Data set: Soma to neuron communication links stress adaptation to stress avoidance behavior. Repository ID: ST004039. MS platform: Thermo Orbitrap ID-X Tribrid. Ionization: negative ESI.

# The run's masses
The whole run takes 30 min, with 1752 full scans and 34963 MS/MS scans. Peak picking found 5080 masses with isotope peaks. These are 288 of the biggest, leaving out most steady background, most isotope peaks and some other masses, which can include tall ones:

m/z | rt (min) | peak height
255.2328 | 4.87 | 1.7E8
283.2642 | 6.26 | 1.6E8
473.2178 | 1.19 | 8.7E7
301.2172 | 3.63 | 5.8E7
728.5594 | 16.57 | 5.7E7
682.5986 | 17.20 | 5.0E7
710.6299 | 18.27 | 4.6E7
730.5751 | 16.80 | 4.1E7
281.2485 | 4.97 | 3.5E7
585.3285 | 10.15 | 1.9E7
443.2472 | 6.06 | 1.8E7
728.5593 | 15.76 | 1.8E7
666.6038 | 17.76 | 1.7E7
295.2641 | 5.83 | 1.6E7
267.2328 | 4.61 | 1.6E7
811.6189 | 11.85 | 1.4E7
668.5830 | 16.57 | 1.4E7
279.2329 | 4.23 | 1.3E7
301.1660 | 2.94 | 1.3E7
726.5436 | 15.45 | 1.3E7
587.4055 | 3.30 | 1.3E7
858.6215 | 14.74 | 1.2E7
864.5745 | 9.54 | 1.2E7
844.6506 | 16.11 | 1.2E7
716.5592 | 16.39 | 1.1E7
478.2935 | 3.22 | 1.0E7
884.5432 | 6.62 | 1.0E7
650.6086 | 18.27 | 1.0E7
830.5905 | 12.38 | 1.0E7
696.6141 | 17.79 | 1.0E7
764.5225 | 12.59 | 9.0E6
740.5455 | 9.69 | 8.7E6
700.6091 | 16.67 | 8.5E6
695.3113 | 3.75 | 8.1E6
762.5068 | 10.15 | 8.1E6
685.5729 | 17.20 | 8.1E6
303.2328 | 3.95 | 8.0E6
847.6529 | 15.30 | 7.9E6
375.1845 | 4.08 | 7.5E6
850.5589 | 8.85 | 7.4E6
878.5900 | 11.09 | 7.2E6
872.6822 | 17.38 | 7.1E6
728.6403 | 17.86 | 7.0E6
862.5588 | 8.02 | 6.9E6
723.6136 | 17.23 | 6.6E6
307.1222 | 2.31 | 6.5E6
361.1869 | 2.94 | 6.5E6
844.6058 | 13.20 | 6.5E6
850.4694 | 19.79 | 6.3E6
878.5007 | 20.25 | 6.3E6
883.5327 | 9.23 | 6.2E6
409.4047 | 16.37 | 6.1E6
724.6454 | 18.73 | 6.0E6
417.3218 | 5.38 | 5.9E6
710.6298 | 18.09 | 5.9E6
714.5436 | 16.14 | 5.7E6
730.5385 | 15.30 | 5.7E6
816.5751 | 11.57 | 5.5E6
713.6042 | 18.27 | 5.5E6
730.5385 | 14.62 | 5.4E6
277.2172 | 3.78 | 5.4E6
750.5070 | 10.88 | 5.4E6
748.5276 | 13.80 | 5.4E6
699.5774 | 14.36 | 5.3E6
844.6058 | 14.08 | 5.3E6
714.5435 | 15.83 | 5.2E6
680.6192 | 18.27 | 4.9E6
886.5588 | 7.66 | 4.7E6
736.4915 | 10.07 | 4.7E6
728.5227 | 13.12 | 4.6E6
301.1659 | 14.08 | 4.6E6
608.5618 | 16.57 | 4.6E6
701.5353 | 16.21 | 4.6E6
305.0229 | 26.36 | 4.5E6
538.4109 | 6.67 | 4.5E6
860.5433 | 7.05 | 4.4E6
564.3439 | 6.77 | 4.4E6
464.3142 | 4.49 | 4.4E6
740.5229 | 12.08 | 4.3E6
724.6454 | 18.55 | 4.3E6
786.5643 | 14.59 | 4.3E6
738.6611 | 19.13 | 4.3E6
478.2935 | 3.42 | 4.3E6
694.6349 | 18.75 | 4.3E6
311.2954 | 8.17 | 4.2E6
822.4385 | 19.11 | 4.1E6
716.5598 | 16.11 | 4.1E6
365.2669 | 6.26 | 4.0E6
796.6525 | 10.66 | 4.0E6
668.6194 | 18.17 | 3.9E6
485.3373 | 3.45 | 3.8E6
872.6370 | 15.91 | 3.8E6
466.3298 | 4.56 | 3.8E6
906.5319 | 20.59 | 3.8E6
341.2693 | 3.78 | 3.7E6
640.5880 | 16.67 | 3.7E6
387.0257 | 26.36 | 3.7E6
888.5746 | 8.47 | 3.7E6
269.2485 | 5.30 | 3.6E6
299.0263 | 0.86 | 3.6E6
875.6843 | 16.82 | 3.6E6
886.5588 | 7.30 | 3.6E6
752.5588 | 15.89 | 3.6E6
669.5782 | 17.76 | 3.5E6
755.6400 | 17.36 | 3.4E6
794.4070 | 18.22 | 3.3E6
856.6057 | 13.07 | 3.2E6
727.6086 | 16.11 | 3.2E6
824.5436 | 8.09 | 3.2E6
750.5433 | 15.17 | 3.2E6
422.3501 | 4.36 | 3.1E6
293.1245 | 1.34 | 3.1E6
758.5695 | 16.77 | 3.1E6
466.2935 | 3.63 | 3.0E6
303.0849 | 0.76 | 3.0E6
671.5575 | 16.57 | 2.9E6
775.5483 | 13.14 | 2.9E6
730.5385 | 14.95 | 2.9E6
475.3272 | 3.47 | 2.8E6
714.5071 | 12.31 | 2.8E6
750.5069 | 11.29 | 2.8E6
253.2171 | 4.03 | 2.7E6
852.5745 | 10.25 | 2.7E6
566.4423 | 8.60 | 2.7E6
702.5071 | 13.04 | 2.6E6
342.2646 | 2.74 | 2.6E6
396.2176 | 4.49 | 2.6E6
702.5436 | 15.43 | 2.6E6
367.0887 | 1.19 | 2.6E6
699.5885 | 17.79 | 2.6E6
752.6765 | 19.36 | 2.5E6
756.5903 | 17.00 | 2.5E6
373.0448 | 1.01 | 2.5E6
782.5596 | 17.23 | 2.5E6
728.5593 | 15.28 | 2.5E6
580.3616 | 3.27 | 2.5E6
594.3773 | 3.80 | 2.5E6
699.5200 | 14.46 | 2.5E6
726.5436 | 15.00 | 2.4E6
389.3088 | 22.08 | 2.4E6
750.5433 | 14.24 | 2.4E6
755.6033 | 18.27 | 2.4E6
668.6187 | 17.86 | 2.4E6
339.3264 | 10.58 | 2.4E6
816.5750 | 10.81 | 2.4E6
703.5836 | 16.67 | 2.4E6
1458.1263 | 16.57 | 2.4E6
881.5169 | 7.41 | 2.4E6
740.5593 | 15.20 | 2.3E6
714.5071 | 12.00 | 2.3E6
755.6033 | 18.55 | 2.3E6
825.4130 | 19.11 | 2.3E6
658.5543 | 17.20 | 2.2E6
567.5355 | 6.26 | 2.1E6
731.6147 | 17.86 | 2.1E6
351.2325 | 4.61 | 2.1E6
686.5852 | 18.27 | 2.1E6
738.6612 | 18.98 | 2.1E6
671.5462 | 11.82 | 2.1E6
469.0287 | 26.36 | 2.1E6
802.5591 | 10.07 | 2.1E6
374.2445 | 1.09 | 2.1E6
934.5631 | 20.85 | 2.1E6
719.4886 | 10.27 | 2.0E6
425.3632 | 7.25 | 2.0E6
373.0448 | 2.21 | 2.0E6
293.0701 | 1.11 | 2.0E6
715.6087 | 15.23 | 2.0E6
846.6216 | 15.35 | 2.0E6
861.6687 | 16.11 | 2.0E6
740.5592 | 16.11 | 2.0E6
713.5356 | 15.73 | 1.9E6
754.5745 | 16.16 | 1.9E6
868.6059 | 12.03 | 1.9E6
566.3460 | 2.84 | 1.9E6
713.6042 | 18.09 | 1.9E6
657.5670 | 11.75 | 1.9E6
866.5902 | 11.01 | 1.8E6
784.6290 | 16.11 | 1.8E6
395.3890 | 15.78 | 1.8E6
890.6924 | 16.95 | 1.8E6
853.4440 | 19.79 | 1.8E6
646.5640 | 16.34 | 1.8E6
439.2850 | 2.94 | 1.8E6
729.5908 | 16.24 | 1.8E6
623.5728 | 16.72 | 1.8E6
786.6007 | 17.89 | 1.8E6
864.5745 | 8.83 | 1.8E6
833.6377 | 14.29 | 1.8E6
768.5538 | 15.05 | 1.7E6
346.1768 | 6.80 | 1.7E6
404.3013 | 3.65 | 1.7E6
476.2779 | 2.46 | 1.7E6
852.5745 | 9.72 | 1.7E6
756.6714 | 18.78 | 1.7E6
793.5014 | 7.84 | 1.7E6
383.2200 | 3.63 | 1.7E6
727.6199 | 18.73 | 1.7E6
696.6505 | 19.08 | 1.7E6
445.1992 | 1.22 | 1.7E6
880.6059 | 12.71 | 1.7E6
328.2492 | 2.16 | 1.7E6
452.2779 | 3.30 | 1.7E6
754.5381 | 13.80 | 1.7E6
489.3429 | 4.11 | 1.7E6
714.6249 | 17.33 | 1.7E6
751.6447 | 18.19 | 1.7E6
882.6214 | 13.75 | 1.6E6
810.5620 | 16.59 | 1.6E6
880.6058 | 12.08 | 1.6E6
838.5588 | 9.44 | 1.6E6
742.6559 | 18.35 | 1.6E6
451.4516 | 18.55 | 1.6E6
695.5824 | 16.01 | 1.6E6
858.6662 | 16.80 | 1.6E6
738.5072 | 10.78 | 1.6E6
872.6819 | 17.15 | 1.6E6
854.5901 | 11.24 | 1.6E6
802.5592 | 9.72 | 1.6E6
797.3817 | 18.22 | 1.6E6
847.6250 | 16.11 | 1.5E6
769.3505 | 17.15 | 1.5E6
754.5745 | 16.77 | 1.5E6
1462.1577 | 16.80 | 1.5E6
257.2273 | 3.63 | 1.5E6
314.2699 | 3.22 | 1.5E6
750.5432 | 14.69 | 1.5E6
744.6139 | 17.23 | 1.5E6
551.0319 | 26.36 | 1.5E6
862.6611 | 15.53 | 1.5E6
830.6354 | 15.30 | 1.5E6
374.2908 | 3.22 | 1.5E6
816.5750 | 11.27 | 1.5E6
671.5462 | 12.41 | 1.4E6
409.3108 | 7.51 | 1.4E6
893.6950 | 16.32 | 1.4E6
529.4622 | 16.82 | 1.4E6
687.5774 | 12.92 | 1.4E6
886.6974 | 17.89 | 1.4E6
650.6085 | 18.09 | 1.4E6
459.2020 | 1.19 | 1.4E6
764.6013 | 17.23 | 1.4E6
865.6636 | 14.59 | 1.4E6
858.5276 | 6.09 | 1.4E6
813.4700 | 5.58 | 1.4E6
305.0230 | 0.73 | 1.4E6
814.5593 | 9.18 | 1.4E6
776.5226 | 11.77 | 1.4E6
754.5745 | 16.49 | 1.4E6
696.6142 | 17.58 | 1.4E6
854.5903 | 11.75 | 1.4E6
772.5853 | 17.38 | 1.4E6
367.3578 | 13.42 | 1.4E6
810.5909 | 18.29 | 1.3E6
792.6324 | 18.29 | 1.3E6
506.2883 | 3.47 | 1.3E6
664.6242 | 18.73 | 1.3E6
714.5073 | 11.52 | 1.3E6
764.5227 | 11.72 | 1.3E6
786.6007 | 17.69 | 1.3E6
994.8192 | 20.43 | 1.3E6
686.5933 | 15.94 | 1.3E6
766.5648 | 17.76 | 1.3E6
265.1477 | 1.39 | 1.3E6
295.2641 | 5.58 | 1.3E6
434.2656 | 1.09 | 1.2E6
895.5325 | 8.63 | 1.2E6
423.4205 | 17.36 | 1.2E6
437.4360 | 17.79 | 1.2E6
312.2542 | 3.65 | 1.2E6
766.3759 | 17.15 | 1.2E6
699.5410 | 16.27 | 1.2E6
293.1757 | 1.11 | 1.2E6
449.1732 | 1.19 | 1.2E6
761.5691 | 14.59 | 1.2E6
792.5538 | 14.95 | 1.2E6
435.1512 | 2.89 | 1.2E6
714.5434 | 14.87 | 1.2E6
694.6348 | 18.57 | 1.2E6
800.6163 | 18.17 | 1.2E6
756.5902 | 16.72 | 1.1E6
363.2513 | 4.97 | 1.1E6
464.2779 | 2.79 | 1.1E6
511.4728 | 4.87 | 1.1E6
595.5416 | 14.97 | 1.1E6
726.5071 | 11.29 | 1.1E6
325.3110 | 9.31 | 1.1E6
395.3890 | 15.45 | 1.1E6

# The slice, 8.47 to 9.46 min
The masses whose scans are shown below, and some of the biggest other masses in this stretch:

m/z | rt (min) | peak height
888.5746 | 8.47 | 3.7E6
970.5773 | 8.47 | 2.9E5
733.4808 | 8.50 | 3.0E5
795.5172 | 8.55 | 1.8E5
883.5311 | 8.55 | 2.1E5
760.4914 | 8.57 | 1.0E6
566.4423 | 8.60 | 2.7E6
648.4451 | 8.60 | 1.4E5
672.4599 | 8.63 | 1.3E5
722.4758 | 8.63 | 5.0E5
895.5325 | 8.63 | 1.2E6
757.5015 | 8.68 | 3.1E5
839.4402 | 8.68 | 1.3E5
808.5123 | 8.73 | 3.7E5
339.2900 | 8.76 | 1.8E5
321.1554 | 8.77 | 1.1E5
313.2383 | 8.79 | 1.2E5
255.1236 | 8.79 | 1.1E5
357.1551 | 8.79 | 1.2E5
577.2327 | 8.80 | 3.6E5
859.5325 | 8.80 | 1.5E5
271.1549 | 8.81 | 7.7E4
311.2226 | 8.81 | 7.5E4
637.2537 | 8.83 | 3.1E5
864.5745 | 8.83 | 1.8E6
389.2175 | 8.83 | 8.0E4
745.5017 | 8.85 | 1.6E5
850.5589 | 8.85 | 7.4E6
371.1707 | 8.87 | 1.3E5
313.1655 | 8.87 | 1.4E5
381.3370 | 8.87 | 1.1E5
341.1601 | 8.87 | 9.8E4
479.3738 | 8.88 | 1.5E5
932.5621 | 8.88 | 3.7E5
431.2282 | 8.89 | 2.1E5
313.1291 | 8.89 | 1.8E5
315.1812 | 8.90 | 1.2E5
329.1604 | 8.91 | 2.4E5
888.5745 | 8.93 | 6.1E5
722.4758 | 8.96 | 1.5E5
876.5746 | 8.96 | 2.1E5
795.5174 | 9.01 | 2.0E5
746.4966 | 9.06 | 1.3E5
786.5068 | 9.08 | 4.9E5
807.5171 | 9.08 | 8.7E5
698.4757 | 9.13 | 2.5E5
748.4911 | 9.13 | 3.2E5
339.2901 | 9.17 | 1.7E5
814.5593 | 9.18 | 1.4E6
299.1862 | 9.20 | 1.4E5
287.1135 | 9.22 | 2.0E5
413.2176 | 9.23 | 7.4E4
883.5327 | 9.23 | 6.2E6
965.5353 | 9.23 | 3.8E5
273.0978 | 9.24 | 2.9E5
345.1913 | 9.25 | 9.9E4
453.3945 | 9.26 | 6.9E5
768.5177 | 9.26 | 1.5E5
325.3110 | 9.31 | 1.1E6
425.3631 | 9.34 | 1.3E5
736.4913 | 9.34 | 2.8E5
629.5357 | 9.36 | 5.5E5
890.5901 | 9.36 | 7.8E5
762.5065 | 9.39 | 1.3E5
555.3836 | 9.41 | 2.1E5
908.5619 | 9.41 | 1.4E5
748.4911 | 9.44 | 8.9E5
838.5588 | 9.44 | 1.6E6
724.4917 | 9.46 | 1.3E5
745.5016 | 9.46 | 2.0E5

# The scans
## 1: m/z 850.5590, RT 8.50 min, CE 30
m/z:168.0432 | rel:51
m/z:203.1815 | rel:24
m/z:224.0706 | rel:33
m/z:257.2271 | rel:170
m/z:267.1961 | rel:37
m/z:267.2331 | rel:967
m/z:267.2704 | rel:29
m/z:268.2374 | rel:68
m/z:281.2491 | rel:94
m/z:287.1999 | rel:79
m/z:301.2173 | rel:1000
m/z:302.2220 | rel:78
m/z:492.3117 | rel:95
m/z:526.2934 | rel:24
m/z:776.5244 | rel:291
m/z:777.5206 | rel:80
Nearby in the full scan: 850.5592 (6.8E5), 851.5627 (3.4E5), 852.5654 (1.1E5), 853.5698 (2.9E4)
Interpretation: phosphatidylcholine; PC 17:1_20:5; C45H78NO8P; [M+CH3COO]-.
Annotated peaks:
  168.0432 C4H11NO4P-
  257.2271 C19H29-
  267.2331 C17H31O2-
  281.2491 C18H33O2-
  301.2173 C20H29O2-
  776.5244 C44H75NO8P- (C3H6O2 lost)

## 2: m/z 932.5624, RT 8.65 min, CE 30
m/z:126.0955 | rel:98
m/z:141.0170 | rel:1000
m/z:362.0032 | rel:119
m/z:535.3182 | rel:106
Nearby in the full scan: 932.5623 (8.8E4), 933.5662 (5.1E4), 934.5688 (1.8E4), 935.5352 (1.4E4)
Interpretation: Tentative composition C49H84NNaO12P-. This ion alone may not settle the call. (p = 0.70).
Annotated peaks:
  141.0170 C4H6NaO4-

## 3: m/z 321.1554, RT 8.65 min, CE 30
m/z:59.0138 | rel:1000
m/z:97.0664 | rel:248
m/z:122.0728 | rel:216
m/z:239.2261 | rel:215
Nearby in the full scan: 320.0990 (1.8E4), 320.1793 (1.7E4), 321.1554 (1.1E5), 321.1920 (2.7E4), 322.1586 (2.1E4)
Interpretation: Tentative composition C14H25O8-. (p = 0.62).
Annotated peaks:
  59.0138 C2H3O2-
  97.0664 C6H9O-
  122.0728 C8H10O-•

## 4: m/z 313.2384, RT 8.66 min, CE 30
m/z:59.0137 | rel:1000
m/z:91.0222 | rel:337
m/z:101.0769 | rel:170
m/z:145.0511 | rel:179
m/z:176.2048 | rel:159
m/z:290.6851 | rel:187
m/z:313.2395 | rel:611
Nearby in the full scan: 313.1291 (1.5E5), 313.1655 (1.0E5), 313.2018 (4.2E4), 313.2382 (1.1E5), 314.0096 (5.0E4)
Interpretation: Tentative composition C18H33O4-. Possibly formed in the source. (p = 0.59) The spectrum may be mixed.
Annotated peaks:
  59.0137 C2H3O2-
  145.0511 C6H9O4- (C12H24 lost)
  313.2395 C18H33O4- (precursor)

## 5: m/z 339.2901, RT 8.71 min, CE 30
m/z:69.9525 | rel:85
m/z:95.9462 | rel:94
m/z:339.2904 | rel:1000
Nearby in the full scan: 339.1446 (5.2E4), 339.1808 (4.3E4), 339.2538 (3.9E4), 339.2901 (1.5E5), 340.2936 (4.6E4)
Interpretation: Ion formula C21H39O3-; adduct and structure open. This scan alone may not settle the call. The spectrum may be mixed.

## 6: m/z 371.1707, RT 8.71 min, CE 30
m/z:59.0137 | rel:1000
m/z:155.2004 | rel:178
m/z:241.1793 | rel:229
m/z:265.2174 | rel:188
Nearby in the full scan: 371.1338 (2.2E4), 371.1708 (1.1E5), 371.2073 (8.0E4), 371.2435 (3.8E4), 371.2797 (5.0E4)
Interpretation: Tentative composition C18H27O8-. (p = 0.82) The spectrum may be mixed.
Annotated peaks:
  59.0137 C2H3O2-

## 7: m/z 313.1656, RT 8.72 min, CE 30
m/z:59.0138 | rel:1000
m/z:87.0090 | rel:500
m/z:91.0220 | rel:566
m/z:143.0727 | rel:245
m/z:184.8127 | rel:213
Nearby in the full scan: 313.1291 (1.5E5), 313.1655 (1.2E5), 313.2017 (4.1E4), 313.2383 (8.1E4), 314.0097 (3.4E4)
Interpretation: Tentative composition C16H25O6-. This scan alone may not settle the call. (p = 0.85) The spectrum may be mixed.
Annotated peaks:
  59.0138 C2H3O2-
  87.0090 C3H3O3-

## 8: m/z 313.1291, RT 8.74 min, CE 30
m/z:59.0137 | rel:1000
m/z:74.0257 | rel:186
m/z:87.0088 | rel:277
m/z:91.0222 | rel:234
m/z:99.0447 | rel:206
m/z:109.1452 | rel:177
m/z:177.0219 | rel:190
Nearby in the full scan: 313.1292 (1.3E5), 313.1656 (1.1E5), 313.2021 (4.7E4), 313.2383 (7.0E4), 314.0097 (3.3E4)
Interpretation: Tentative composition C15H21O7-. This scan alone may not settle the call. (p = 0.83) The spectrum may be mixed.
Annotated peaks:
  59.0137 C2H3O2-
  87.0088 C3H3O3-
  99.0447 C5H7O2-

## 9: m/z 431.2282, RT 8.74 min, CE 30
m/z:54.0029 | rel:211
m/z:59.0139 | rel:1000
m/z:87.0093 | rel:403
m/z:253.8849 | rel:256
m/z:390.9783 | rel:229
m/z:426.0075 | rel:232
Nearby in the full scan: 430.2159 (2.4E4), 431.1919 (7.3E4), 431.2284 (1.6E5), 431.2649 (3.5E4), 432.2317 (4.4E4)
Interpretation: Ion formula C21H35O9-; adduct and structure open. This scan alone may not settle the call. (p = 0.95).
Annotated peaks:
  59.0139 C2H3O2-
  87.0093 C3H3O3-

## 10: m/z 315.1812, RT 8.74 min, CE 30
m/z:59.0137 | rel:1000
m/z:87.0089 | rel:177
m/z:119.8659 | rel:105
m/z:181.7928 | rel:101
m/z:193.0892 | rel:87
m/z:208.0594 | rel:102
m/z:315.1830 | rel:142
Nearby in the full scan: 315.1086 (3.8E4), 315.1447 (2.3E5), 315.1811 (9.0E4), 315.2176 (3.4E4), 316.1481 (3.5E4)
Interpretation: Tentative composition C16H27O6-. (p = 0.65) The spectrum may be mixed.
Annotated peaks:
  59.0137 C2H3O2-
  87.0089 C3H3O3-
  315.1830 C16H27O6- (precursor)

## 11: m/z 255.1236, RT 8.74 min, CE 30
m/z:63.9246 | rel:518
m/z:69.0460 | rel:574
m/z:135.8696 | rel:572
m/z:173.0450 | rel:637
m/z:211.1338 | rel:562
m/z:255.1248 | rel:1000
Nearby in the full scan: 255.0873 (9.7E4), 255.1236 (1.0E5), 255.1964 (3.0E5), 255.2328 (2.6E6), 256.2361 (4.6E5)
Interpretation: Ion formula C13H19O5-; adduct and structure open. This scan alone may not settle the call. The spectrum may be mixed.

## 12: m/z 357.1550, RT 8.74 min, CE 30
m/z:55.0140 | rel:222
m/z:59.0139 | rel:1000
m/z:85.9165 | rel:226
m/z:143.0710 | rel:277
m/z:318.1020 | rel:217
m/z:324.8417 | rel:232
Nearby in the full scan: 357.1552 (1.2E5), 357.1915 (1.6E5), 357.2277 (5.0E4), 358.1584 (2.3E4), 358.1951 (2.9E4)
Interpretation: Ion formula C17H25O8-; adduct and structure open. This scan alone may not settle the call. (p = 0.94) The spectrum may be mixed.
Annotated peaks:
  59.0139 C2H3O2-
  143.0710 C7H11O3-

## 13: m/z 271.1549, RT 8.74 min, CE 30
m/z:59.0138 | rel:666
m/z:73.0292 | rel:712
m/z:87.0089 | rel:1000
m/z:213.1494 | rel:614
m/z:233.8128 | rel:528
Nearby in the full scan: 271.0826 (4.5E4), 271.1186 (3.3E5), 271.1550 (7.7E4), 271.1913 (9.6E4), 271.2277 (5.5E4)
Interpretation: Tentative composition C14H23O5-. (p = 0.85) The spectrum may be mixed.
Annotated peaks:
  59.0138 C2H3O2-
  73.0292 C3H5O2- (C11H18O3 lost)
  87.0089 C3H3O3- (C11H20O2 lost)
  213.1494 C12H21O3- (C2H2O2 lost)

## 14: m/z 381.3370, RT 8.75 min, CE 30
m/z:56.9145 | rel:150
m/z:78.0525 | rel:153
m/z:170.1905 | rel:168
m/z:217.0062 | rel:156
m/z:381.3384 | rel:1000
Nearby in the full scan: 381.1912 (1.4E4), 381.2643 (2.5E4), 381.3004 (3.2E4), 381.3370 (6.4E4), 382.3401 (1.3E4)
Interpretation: Tentative composition C24H45O3-. This scan alone may not settle the call. The spectrum may be mixed.

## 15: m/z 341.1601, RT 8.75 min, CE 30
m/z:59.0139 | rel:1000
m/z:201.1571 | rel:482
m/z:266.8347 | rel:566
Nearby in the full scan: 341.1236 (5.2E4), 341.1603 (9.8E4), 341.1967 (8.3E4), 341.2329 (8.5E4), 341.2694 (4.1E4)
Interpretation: Tentative composition C17H25O7-. The spectrum may be mixed.

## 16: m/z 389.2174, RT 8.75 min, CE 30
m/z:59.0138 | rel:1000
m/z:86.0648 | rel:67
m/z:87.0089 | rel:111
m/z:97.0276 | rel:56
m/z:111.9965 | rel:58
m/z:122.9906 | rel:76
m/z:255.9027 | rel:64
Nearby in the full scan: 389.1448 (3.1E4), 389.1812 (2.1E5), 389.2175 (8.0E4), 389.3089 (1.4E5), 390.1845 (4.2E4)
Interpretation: Ion formula C19H33O8-; adduct and structure open. This scan alone may not settle the call. (p = 0.98) The spectrum may be mixed.
Annotated peaks:
  59.0138 C2H3O2-
  87.0089 C3H3O3-

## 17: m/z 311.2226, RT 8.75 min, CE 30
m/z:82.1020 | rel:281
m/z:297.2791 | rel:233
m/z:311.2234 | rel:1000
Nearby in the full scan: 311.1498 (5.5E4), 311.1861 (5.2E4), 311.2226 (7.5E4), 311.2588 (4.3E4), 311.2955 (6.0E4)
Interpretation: Tentative composition C18H31O4-. This scan alone may not settle the call. The spectrum may be mixed.

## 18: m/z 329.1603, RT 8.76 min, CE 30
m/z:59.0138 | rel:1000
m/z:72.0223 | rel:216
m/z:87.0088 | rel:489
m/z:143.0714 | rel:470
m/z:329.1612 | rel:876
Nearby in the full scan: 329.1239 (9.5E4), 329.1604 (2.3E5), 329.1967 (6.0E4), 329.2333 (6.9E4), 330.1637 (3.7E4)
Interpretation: Ion formula C16H25O7-; adduct and structure open. This scan alone may not settle the call. (p = 0.94) The spectrum may be mixed.
Annotated peaks:
  59.0138 C2H3O2-
  87.0088 C3H3O3-
  143.0714 C7H11O3- (C9H14O4 lost)
  329.1612 C16H25O7- (precursor)

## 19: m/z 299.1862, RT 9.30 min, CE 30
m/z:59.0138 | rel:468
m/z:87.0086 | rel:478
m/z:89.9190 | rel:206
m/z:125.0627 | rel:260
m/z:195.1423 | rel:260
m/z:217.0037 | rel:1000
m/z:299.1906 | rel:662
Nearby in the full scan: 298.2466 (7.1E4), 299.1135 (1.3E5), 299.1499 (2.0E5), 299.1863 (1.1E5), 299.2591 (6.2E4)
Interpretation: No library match. No formula scored well. The spectrum may be mixed.

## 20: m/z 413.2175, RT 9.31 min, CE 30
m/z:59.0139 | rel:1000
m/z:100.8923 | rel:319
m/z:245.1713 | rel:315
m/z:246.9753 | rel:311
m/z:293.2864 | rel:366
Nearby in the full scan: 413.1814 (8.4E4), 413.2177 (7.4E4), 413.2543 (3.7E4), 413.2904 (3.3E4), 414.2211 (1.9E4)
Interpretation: Tentative composition C21H33O8-. This scan alone may not settle the call. Much of the strong signal is not assigned to this ion. The spectrum may be mixed.

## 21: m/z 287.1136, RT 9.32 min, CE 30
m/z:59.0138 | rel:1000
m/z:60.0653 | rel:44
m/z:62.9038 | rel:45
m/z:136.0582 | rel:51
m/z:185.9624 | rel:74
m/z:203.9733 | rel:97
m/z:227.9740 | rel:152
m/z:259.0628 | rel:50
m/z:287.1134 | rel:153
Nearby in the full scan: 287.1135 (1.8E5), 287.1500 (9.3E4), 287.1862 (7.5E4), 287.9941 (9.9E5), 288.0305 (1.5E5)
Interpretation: Tentative composition C13H19O7-. This ion alone may not settle the call. (p = 0.74) The spectrum may be mixed.
Annotated peaks:
  59.0138 C2H3O2-
  287.1134 C13H19O7- (precursor)

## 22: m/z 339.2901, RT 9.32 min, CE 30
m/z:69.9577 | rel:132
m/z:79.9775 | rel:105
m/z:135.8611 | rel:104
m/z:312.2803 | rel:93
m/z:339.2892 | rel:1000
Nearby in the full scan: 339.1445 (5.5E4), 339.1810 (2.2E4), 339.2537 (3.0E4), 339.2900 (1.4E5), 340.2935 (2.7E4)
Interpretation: Tentative composition C21H39O3-.

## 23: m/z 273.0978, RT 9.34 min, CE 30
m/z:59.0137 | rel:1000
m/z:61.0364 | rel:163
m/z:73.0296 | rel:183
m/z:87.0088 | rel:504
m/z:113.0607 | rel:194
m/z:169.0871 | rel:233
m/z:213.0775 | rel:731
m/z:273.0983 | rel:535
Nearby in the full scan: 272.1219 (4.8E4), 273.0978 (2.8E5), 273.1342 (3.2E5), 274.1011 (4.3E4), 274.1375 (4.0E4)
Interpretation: Ion formula C12H17O7-; adduct and structure open. (p = 0.99).
Annotated peaks:
  59.0137 C2H3O2-
  73.0296 C3H5O2-
  87.0088 C3H3O3- (C9H14O4 lost)
  113.0607 C6H9O2- (C6H8O5 lost)
  169.0871 C9H13O3- (C3H4O4 lost)
  213.0775 C10H13O5- (C2H4O2 lost)
  273.0983 C12H17O7- (precursor)

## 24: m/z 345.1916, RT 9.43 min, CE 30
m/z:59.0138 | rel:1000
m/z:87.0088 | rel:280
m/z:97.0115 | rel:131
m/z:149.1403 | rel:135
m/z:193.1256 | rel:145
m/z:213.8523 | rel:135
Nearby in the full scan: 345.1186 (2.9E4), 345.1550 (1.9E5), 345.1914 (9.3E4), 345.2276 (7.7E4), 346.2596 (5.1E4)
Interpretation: Ion formula C17H29O7-; adduct and structure open. This scan alone may not settle the call. (p = 0.95) The spectrum may be mixed.
Annotated peaks:
  59.0138 C2H3O2-
  87.0088 C3H3O3-

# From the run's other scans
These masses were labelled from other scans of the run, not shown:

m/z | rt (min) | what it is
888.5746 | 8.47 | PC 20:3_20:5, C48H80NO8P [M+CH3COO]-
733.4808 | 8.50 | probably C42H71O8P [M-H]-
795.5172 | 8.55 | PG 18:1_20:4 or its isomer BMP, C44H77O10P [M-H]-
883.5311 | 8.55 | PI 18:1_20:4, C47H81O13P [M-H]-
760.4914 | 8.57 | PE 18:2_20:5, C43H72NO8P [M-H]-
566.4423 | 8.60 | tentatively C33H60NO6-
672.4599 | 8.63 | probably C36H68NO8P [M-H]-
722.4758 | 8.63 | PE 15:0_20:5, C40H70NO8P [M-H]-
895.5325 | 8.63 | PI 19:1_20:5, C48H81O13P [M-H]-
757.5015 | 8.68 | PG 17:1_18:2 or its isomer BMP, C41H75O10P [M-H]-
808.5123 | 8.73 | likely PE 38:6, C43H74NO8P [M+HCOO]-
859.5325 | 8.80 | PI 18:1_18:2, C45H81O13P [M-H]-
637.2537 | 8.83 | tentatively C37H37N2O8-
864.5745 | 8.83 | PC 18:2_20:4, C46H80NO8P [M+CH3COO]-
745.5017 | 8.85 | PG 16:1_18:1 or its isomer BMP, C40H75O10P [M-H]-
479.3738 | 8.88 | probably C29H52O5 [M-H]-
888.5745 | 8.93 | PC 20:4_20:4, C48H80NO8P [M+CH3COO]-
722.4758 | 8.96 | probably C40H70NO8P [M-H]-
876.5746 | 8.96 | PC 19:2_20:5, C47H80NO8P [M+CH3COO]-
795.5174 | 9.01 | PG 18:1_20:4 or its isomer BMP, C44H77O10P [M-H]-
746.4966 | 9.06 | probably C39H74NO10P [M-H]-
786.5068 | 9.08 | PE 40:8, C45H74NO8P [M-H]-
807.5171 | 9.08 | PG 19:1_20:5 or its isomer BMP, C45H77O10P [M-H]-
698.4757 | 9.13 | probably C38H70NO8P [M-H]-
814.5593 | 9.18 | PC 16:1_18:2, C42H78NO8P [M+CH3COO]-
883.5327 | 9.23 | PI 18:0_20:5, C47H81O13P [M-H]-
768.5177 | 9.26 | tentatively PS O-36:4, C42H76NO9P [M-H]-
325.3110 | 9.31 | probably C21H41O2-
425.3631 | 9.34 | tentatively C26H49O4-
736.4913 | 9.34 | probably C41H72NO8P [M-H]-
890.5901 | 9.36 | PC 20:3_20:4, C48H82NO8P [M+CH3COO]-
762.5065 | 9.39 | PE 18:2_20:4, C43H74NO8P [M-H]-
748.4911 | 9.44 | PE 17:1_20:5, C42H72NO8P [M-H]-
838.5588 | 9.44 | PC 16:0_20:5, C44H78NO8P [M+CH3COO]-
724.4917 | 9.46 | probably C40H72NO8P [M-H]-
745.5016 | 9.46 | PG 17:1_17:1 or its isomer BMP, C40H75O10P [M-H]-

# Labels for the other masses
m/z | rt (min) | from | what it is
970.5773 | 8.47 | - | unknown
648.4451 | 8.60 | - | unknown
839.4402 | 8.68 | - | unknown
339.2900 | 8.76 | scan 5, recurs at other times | probably C21H39O3- (the spectrum may be mixed) (perhaps background, or a peak's tail)
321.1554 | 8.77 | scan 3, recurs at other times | tentatively C14H25O8- (perhaps background, or a peak's tail)
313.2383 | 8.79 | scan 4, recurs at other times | tentatively C18H33O4- (the spectrum may be mixed) (perhaps background, or a peak's tail)
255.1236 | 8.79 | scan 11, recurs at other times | probably C13H19O5- (the spectrum may be mixed) (perhaps background, or a peak's tail)
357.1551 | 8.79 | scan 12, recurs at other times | probably C17H25O8- (the spectrum may be mixed) (perhaps background, or a peak's tail)
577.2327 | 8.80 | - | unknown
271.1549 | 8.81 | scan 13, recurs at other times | tentatively C14H23O5- (the spectrum may be mixed) (perhaps background, or a peak's tail)
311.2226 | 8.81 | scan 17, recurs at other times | tentatively C18H31O4- (the spectrum may be mixed) (perhaps background, or a peak's tail)
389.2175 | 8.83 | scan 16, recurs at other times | probably C19H33O8- (the spectrum may be mixed) (perhaps background, or a peak's tail)
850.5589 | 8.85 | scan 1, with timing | PC 17:1_20:5, C45H78NO8P [M+CH3COO]-, though it may just be [M+HCOO]- of the molecule that gives 864.5745 (PC 18:2_20:4)
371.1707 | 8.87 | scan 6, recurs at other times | tentatively C18H27O8- (the spectrum may be mixed) (perhaps background, or a peak's tail)
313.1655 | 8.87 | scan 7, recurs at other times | tentatively C16H25O6- (the spectrum may be mixed) (perhaps background, or a peak's tail)
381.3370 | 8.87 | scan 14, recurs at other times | tentatively C24H45O3- (the spectrum may be mixed) (perhaps background, or a peak's tail)
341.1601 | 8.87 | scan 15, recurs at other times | tentatively C17H25O7- (the spectrum may be mixed) (perhaps background, or a peak's tail)
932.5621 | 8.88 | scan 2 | tentatively C49H84NNaO12P-
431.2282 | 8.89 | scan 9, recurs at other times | probably C21H35O9- (perhaps background, or a peak's tail)
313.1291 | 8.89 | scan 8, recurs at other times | tentatively C15H21O7- (the spectrum may be mixed) (perhaps background, or a peak's tail)
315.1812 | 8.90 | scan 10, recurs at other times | tentatively C16H27O6- (the spectrum may be mixed) (perhaps background, or a peak's tail)
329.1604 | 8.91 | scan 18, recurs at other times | probably C16H25O7- (the spectrum may be mixed) (perhaps background, or a peak's tail)
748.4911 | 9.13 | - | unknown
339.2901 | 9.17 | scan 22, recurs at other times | tentatively C21H39O3- (perhaps background, or a peak's tail)
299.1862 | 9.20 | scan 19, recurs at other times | unknown (perhaps background, or a peak's tail)
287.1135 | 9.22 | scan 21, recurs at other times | tentatively C13H19O7- (the spectrum may be mixed) (perhaps background, or a peak's tail)
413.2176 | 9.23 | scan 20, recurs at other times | tentatively C21H33O8- (the spectrum may be mixed) (perhaps background, or a peak's tail)
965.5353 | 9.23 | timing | probably [M-H+CH3COONa]- of the molecule that gives 883.5327 (PI 18:0_20:5)
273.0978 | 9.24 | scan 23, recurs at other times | C12H17O7- (perhaps background, or a peak's tail)
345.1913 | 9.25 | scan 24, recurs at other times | probably C17H29O7- (the spectrum may be mixed) (perhaps background, or a peak's tail)
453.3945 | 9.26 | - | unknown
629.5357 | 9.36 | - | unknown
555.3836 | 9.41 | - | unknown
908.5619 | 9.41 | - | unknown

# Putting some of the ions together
- At 9.23 min, 2 masses probably come from one molecule, PI 18:0_20:5 (C47H81O13P): 883.5327 [M-H]- and 965.5353 [M-H+CH3COONa]-.